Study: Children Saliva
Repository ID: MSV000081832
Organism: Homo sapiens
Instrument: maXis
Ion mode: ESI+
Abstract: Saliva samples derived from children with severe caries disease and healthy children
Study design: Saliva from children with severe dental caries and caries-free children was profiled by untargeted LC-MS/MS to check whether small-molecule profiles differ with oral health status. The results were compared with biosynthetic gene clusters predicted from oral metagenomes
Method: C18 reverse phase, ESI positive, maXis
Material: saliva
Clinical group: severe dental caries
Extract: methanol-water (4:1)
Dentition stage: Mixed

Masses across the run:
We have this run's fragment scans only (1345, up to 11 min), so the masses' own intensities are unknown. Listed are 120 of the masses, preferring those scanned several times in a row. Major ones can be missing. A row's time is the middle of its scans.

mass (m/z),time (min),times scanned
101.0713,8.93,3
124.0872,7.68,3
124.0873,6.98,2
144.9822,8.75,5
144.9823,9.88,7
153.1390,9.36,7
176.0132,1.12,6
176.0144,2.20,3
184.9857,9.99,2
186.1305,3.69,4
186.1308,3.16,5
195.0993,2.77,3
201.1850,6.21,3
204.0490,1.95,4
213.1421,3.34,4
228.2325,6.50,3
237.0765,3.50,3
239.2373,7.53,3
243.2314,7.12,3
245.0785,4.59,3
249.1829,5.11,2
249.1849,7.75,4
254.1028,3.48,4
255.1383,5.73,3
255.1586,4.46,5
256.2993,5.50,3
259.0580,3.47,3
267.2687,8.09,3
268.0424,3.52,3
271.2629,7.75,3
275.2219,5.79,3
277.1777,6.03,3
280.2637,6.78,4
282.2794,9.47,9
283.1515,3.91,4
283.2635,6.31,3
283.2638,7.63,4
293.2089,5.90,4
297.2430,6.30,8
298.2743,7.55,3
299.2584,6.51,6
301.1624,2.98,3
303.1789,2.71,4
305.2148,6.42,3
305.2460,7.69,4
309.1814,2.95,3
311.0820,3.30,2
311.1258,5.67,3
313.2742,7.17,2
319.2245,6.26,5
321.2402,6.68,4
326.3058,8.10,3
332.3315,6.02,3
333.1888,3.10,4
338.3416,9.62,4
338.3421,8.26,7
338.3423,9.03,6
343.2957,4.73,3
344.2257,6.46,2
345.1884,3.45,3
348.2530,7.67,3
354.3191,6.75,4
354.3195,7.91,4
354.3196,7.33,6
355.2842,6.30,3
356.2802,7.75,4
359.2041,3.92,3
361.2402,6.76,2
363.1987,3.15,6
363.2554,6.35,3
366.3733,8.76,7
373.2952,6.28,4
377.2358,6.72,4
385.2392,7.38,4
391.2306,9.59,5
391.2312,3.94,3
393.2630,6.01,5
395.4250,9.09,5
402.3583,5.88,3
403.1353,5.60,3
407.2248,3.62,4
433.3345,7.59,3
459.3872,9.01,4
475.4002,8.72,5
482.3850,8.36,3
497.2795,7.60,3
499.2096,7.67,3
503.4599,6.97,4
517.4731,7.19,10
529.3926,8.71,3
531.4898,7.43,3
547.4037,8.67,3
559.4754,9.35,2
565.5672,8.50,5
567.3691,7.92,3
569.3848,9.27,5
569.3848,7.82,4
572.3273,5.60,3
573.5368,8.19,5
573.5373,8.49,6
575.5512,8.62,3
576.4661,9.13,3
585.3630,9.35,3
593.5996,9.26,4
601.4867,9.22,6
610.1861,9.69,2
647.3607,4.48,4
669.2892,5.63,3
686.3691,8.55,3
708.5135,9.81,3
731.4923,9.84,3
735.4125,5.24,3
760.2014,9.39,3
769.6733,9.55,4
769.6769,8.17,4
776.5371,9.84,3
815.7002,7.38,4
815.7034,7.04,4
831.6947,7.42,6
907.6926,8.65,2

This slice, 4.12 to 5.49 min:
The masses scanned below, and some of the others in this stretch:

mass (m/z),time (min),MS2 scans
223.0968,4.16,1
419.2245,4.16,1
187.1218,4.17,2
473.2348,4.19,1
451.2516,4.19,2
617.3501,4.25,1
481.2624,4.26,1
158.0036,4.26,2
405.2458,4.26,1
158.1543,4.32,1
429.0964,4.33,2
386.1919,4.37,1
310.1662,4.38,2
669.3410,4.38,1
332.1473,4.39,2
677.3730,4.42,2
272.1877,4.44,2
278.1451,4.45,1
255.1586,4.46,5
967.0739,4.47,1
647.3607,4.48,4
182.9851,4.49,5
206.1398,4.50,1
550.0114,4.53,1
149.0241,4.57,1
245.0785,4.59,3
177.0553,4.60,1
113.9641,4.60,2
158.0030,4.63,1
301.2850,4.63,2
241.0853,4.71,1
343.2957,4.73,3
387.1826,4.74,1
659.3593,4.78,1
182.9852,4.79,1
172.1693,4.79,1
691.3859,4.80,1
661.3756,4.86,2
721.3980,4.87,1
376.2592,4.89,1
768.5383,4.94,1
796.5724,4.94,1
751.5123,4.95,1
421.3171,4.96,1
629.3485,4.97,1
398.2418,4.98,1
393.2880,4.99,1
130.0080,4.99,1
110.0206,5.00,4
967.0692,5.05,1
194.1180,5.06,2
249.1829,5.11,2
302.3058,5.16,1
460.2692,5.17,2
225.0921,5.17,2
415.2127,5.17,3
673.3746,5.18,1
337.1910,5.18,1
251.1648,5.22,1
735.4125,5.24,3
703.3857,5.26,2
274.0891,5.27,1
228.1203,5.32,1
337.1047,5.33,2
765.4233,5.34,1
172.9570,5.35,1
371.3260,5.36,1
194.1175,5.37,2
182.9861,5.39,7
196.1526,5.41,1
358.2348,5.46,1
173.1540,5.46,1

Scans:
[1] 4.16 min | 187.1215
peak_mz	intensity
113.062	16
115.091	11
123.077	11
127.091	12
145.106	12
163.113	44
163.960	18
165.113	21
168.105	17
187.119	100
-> Tentative composition C10H16N2Na+. Another ion of the same compound would help confirm this. Some main peaks are unassigned, so the spectrum may be mixed.

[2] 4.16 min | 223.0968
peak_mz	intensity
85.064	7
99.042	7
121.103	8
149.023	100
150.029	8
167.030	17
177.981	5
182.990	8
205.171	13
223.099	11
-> Ion C12H15O4+, likely [M+H]+ of C12H14O4; structure open.
Candidates for C12H14O4 [M+H]+, with the chance of each:
0.26 Diethyl phthalate, CCOC(=O)c1ccccc1C(=O)OCC
0.74 not listed
Fragment ions:
223.099 precursor
149.023 C8H5O3+ (C4H10O lost)
85.064 C5H9O+

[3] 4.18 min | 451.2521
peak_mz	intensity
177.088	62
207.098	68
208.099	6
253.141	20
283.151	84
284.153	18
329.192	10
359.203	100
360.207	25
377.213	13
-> Tentative composition C17H35N6O8+.
Candidates for C17H34N6O8 [M+H]+, with the chance of each:
0.17 COCOCN(COC)c1nc(N(COC)COC)nc(N(COC)COCOC)n1
0.83 not listed
Fragment ions:
377.213 C14H29N6O6+ (C3H6O2 lost)
359.203 C14H27N6O5+ (C3H8O3 lost)
283.151 C10H23N2O7+
253.141 C9H21N2O6+

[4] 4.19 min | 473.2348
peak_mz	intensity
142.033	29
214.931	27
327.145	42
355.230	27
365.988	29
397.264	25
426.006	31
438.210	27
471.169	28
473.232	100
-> Tentative composition C17H34N6NaO8+. Another ion of the same compound would help confirm this.

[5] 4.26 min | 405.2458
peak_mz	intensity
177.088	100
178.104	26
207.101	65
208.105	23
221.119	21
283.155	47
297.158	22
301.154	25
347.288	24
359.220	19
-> Ion C16H33N6O6+, likely [M+H]+ of C16H32N6O6; structure open.
Candidates for C16H32N6O6 [M+H]+, with the chance of each:
0.38 CCOCN(COC)c1nc(N(COC)COC)nc(N(COC)COC)n1
0.62 not listed
Fragment ions:
207.101 C12H15O3+

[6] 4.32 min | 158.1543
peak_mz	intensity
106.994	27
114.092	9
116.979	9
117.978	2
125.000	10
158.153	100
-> Ion C9H20NO+, likely [M+H]+ of C9H19NO; structure open.

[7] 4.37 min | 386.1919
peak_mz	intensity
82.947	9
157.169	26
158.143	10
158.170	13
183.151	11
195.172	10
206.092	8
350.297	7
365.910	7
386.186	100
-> Small ions: 157.169 C9H21N2+.

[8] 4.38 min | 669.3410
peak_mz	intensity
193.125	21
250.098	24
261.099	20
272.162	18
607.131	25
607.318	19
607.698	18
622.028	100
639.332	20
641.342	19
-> Tentative composition C24H46N12NaO9+. Another ion of the same compound would help confirm this. Some main peaks are unassigned, so the spectrum may be mixed.

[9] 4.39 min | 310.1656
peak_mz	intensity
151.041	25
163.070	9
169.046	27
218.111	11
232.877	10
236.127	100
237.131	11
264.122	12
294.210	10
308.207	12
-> Losses from the precursor: C2H6O to 264.122. Ranked ion formulas (unconfirmed): C16H24NO5+, score 0.28.

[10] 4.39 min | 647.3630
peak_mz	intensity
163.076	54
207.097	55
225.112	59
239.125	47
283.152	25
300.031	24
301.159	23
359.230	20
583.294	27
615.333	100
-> Ion C24H47N12O9+, likely [M+H]+ of C24H46N12O9; structure open. This scan alone may not settle the call.
Candidates for C24H46N12O9 [M+H]+, with the chance of each:
0.45 COCN(COC)c1nc(NCOCNc2nc(N(COC)COC)nc(N(COC)COC)n2)nc(N(COC)COC)n1
0.55 not listed
Fragment ions:
615.333 C23H43N12O8+ (CH4O lost)
583.294 C23H39N10O8+
207.097 C7H15N2O5+
163.076 C10H11O2+

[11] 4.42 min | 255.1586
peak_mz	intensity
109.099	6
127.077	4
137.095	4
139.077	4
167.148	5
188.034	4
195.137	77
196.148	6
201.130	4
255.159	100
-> Ion C14H23O4+, likely [M+H]+ of C14H22O4; structure open. This scan alone may not settle the call.
Fragment ions:
255.159 precursor
195.137 C12H19O2+ (C2H4O2 lost)
137.095 C9H13O+

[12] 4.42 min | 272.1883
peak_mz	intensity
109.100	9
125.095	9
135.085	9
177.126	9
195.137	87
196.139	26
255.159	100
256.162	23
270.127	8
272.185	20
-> Unknown.

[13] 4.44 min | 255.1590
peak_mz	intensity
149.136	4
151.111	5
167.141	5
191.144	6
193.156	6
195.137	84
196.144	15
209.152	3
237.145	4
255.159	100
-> Ion C14H23O4+, likely [M+H]+ of C14H22O4; structure open. This scan alone may not settle the call.
Fragment ions:
255.159 precursor
195.137 C12H19O2+ (C2H4O2 lost)
191.144 C13H19O+ (CH2O2 + H2O lost)
151.111 C10H15O+

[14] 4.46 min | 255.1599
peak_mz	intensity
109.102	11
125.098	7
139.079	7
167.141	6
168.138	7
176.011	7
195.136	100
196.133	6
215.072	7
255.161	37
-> Ion C14H23O4+, likely [M+H]+ of C14H22O4; structure open. This scan alone may not settle the call.
Fragment ions:
255.161 precursor
195.136 C12H19O2+ (C2H4O2 lost)

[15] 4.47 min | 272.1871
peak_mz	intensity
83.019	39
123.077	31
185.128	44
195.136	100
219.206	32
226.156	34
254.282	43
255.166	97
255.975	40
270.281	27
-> Tentative composition C14H26NO4+. This scan alone may not settle the call. Some main peaks are unassigned, so the spectrum may be mixed.

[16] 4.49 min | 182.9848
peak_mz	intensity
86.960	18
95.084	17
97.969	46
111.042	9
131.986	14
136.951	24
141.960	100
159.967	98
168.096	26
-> Probably not a sample metabolite as such: iron adduct ion, FeC5H7N2O2+.

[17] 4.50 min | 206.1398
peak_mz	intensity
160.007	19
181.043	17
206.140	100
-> Tentative composition C9H20NO4+. This scan alone may not settle the call.

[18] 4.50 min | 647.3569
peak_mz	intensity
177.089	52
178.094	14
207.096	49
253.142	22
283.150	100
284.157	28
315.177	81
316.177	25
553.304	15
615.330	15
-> [M+H]+ of C24H46N12O9; best candidate, uncertain: COCN(COC)c1nc(NCOCNc2nc(N(COC)COC)nc(N(COC)COC)n2)nc(N(COC)COC)n1.
Candidates for C24H46N12O9 [M+H]+, with the chance of each:
0.53 COCN(COC)c1nc(NCOCNc2nc(N(COC)COC)nc(N(COC)COC)n2)nc(N(COC)COC)n1
0.47 not listed
Fragment ions:
615.330 C23H43N12O8+ (CH4O lost)
553.304 C19H41N10O9+ (C5H6N2 lost)

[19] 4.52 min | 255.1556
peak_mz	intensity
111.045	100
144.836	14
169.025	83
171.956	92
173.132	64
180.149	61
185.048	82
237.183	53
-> Unassigned.

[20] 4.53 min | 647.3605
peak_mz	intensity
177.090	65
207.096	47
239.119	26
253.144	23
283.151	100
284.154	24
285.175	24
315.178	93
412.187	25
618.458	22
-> [M+H]+ of C24H46N12O9; best candidate, uncertain: COCN(COC)c1nc(NCOCNc2nc(N(COC)COC)nc(N(COC)COC)n2)nc(N(COC)COC)n1. This scan alone may not settle the call.
Candidates for C24H46N12O9 [M+H]+, with the chance of each:
0.52 COCN(COC)c1nc(NCOCNc2nc(N(COC)COC)nc(N(COC)COC)n2)nc(N(COC)COC)n1
0.48 not listed
Fragment ions:
239.119 C15H15N2O+
207.096 C7H15N2O5+
177.090 C11H13O2+

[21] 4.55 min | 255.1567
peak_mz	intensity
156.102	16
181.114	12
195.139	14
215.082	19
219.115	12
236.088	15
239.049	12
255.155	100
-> Tentative composition C12H24NaO4+. This scan alone may not settle the call.

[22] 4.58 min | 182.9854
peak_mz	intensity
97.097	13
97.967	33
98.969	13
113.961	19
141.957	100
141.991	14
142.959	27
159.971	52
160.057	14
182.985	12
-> Probably not a sample metabolite as such: iron adduct ion, FeC5H7N2O2+.

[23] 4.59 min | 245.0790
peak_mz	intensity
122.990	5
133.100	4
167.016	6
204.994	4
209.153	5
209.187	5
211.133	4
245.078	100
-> Tentative composition C12H14NaO4+. This scan alone may not settle the call.

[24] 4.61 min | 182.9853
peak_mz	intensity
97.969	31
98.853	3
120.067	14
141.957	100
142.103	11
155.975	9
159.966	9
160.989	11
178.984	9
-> Probably not a sample metabolite as such: iron adduct ion, FeC5H7N2O2+.

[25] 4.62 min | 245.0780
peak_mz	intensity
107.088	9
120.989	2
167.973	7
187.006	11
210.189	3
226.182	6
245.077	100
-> Tentative composition C12H14NaO4+. This scan alone may not settle the call.

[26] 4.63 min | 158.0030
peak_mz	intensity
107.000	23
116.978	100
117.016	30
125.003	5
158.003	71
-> Reads as inorganic or metal-containing ion. This scan alone may not settle the call.

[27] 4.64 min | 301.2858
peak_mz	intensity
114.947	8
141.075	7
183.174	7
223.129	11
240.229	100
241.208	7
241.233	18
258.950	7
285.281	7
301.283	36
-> The ion is C17H37N2O2+. This scan alone may not settle the call. Some main peaks are unassigned, so the spectrum may be mixed.

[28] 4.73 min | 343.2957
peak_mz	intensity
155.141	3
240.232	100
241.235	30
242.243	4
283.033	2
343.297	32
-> The ion is C19H39N2O3+. This scan alone may not settle the call.
Fragment ions:
343.297 precursor
240.232 C15H30NO+

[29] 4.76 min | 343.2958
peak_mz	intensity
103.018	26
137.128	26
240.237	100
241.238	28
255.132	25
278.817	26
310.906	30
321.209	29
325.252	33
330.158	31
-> The ion is C19H39N2O3+. Some main peaks are unassigned, so the spectrum may be mixed.

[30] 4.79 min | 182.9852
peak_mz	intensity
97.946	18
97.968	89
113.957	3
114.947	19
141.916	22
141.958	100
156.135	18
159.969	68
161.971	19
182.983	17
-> Probably not a sample metabolite as such: iron adduct ion, FeC5H7N2O2+.

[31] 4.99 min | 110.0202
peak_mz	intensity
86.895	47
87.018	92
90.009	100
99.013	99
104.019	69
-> Reads as inorganic or metal-containing ion. This scan alone may not settle the call.

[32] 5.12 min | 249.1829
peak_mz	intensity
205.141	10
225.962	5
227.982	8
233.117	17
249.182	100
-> Tentative composition C14H26NaO2+. Another ion of the same compound would help confirm this.

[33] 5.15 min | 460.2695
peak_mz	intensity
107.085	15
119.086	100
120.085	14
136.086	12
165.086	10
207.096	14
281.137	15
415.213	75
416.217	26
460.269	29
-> Tentative composition C27H34N5O2+. This scan alone may not settle the call.
Fragment ions:
460.269 precursor
415.213 C25H27N4O2+ (C2H7N lost)
136.086 C7H10N3+
119.086 C9H11+
107.085 C8H11+

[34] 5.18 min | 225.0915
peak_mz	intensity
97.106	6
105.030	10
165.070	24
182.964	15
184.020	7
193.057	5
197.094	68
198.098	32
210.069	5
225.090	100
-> The ion is C15H13O2+.

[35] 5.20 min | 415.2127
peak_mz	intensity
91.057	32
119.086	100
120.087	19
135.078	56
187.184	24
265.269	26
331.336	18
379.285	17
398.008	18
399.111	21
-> Tentative composition C24H31O6+. Some main peaks are unassigned, so the spectrum may be mixed.

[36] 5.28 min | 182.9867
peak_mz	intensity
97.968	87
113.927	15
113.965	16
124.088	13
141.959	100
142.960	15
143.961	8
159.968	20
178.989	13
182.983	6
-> Reads as inorganic or metal-containing ion.

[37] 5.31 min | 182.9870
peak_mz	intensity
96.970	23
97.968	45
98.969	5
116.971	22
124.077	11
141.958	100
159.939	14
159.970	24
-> Probably not a sample metabolite as such: iron adduct ion, FeC5H7N2O2+.

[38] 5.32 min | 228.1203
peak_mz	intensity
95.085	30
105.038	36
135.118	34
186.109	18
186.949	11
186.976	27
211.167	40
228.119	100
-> Tentative composition C9H19NNaO4+. Another ion of the same compound would help confirm this.

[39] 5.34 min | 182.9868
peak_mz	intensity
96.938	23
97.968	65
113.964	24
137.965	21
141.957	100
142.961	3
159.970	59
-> Reads as inorganic or metal-containing ion.

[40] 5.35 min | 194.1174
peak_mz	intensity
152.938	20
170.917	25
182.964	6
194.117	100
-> Tentative composition C11H16NO2+. This scan alone may not settle the call.

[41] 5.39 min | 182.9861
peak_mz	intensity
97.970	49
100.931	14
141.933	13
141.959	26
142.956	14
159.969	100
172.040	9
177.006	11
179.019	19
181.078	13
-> Reads as inorganic or metal-containing ion.

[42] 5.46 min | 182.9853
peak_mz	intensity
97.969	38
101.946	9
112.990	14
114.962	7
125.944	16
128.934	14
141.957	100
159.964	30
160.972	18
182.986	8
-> Reads as inorganic or metal-containing ion. This scan alone may not settle the call.

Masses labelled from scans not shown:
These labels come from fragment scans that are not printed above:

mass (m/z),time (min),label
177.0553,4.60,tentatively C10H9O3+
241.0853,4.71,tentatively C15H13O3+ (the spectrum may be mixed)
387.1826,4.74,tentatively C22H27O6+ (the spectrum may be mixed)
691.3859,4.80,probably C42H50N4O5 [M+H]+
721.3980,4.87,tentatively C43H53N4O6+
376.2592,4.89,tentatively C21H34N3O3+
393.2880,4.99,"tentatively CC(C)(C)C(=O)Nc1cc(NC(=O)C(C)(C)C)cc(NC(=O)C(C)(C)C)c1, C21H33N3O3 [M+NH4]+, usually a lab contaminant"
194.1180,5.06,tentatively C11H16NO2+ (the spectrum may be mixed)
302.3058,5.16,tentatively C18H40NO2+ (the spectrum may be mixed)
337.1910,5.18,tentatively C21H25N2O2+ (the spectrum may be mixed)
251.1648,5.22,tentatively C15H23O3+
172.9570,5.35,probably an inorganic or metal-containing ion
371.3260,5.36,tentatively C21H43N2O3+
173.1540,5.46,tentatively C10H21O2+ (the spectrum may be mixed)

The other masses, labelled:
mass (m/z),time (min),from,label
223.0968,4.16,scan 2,probably C12H14O4 [M+H]+
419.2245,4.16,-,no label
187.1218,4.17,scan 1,tentatively C10H16N2Na+ (the spectrum may be mixed)
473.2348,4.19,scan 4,tentatively C17H34N6NaO8+
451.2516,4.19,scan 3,tentatively C17H35N6O8+
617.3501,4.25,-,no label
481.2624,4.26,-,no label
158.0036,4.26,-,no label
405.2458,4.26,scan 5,probably C16H32N6O6 [M+H]+
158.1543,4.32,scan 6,probably C9H19NO [M+H]+
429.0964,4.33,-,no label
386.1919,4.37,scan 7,no label
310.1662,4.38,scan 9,no label
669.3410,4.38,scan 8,tentatively C24H46N12NaO9+ (the spectrum may be mixed)
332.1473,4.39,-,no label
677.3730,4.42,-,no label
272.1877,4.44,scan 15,tentatively C14H26NO4+ (the spectrum may be mixed)
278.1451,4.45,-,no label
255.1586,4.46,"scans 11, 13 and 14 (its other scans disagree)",probably C14H22O4 [M+H]+
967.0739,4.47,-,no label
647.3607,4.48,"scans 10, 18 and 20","tentatively COCN(COC)c1nc(NCOCNc2nc(N(COC)COC)nc(N(COC)COC)n2)nc(N(COC)COC)n1, C24H46N12O9 [M+H]+, usually a lab contaminant"
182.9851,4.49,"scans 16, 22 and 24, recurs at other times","probably an iron adduct ion (perhaps background, or a peak's tail)"
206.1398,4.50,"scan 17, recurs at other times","tentatively C9H20NO4+ (perhaps background, or a peak's tail)"
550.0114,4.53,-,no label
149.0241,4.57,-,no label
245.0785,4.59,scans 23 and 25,tentatively C12H14NaO4+
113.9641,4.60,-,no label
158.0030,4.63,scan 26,probably an inorganic or metal-containing ion
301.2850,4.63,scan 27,probably C17H37N2O2+ (the spectrum may be mixed)
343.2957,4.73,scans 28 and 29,probably C19H39N2O3+
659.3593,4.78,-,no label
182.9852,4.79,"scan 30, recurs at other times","probably an iron adduct ion (perhaps background, or a peak's tail)"
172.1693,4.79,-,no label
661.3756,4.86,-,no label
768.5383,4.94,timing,"probably [2M+NH4]+ of the molecule that gives 393.2880 (C21H33N3O3), usually a lab contaminant"
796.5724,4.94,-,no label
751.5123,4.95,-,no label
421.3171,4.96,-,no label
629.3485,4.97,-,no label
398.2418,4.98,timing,"probably [M+Na]+ of the molecule that gives 393.2880 (C21H33N3O3), usually a lab contaminant"
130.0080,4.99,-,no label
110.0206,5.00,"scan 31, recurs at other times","probably an inorganic or metal-containing ion (perhaps background, or a peak's tail)"
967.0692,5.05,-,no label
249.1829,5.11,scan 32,tentatively C14H26NaO2+
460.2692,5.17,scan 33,tentatively C27H34N5O2+
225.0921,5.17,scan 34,probably C15H13O2+
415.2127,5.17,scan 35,tentatively C24H31O6+ (the spectrum may be mixed)
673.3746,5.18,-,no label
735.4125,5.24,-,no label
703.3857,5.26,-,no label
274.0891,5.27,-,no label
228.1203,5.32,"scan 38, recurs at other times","tentatively C9H19NNaO4+ (perhaps background, or a peak's tail)"
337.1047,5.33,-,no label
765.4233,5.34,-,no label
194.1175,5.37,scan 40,tentatively C11H16NO2+
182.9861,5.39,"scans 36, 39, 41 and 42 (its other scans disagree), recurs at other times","probably an inorganic or metal-containing ion (perhaps background, or a peak's tail)"
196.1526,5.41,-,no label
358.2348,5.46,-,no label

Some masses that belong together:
- At 4.99 min, 3 masses probably come from one molecule, tentatively CC(C)(C)C(=O)Nc1cc(NC(=O)C(C)(C)C)cc(NC(=O)C(C)(C)C)c1 (C21H33N3O3), usually a lab contaminant: 393.2880 [M+NH4]+, 398.2418 [M+Na]+ and 768.5383 [2M+NH4]+.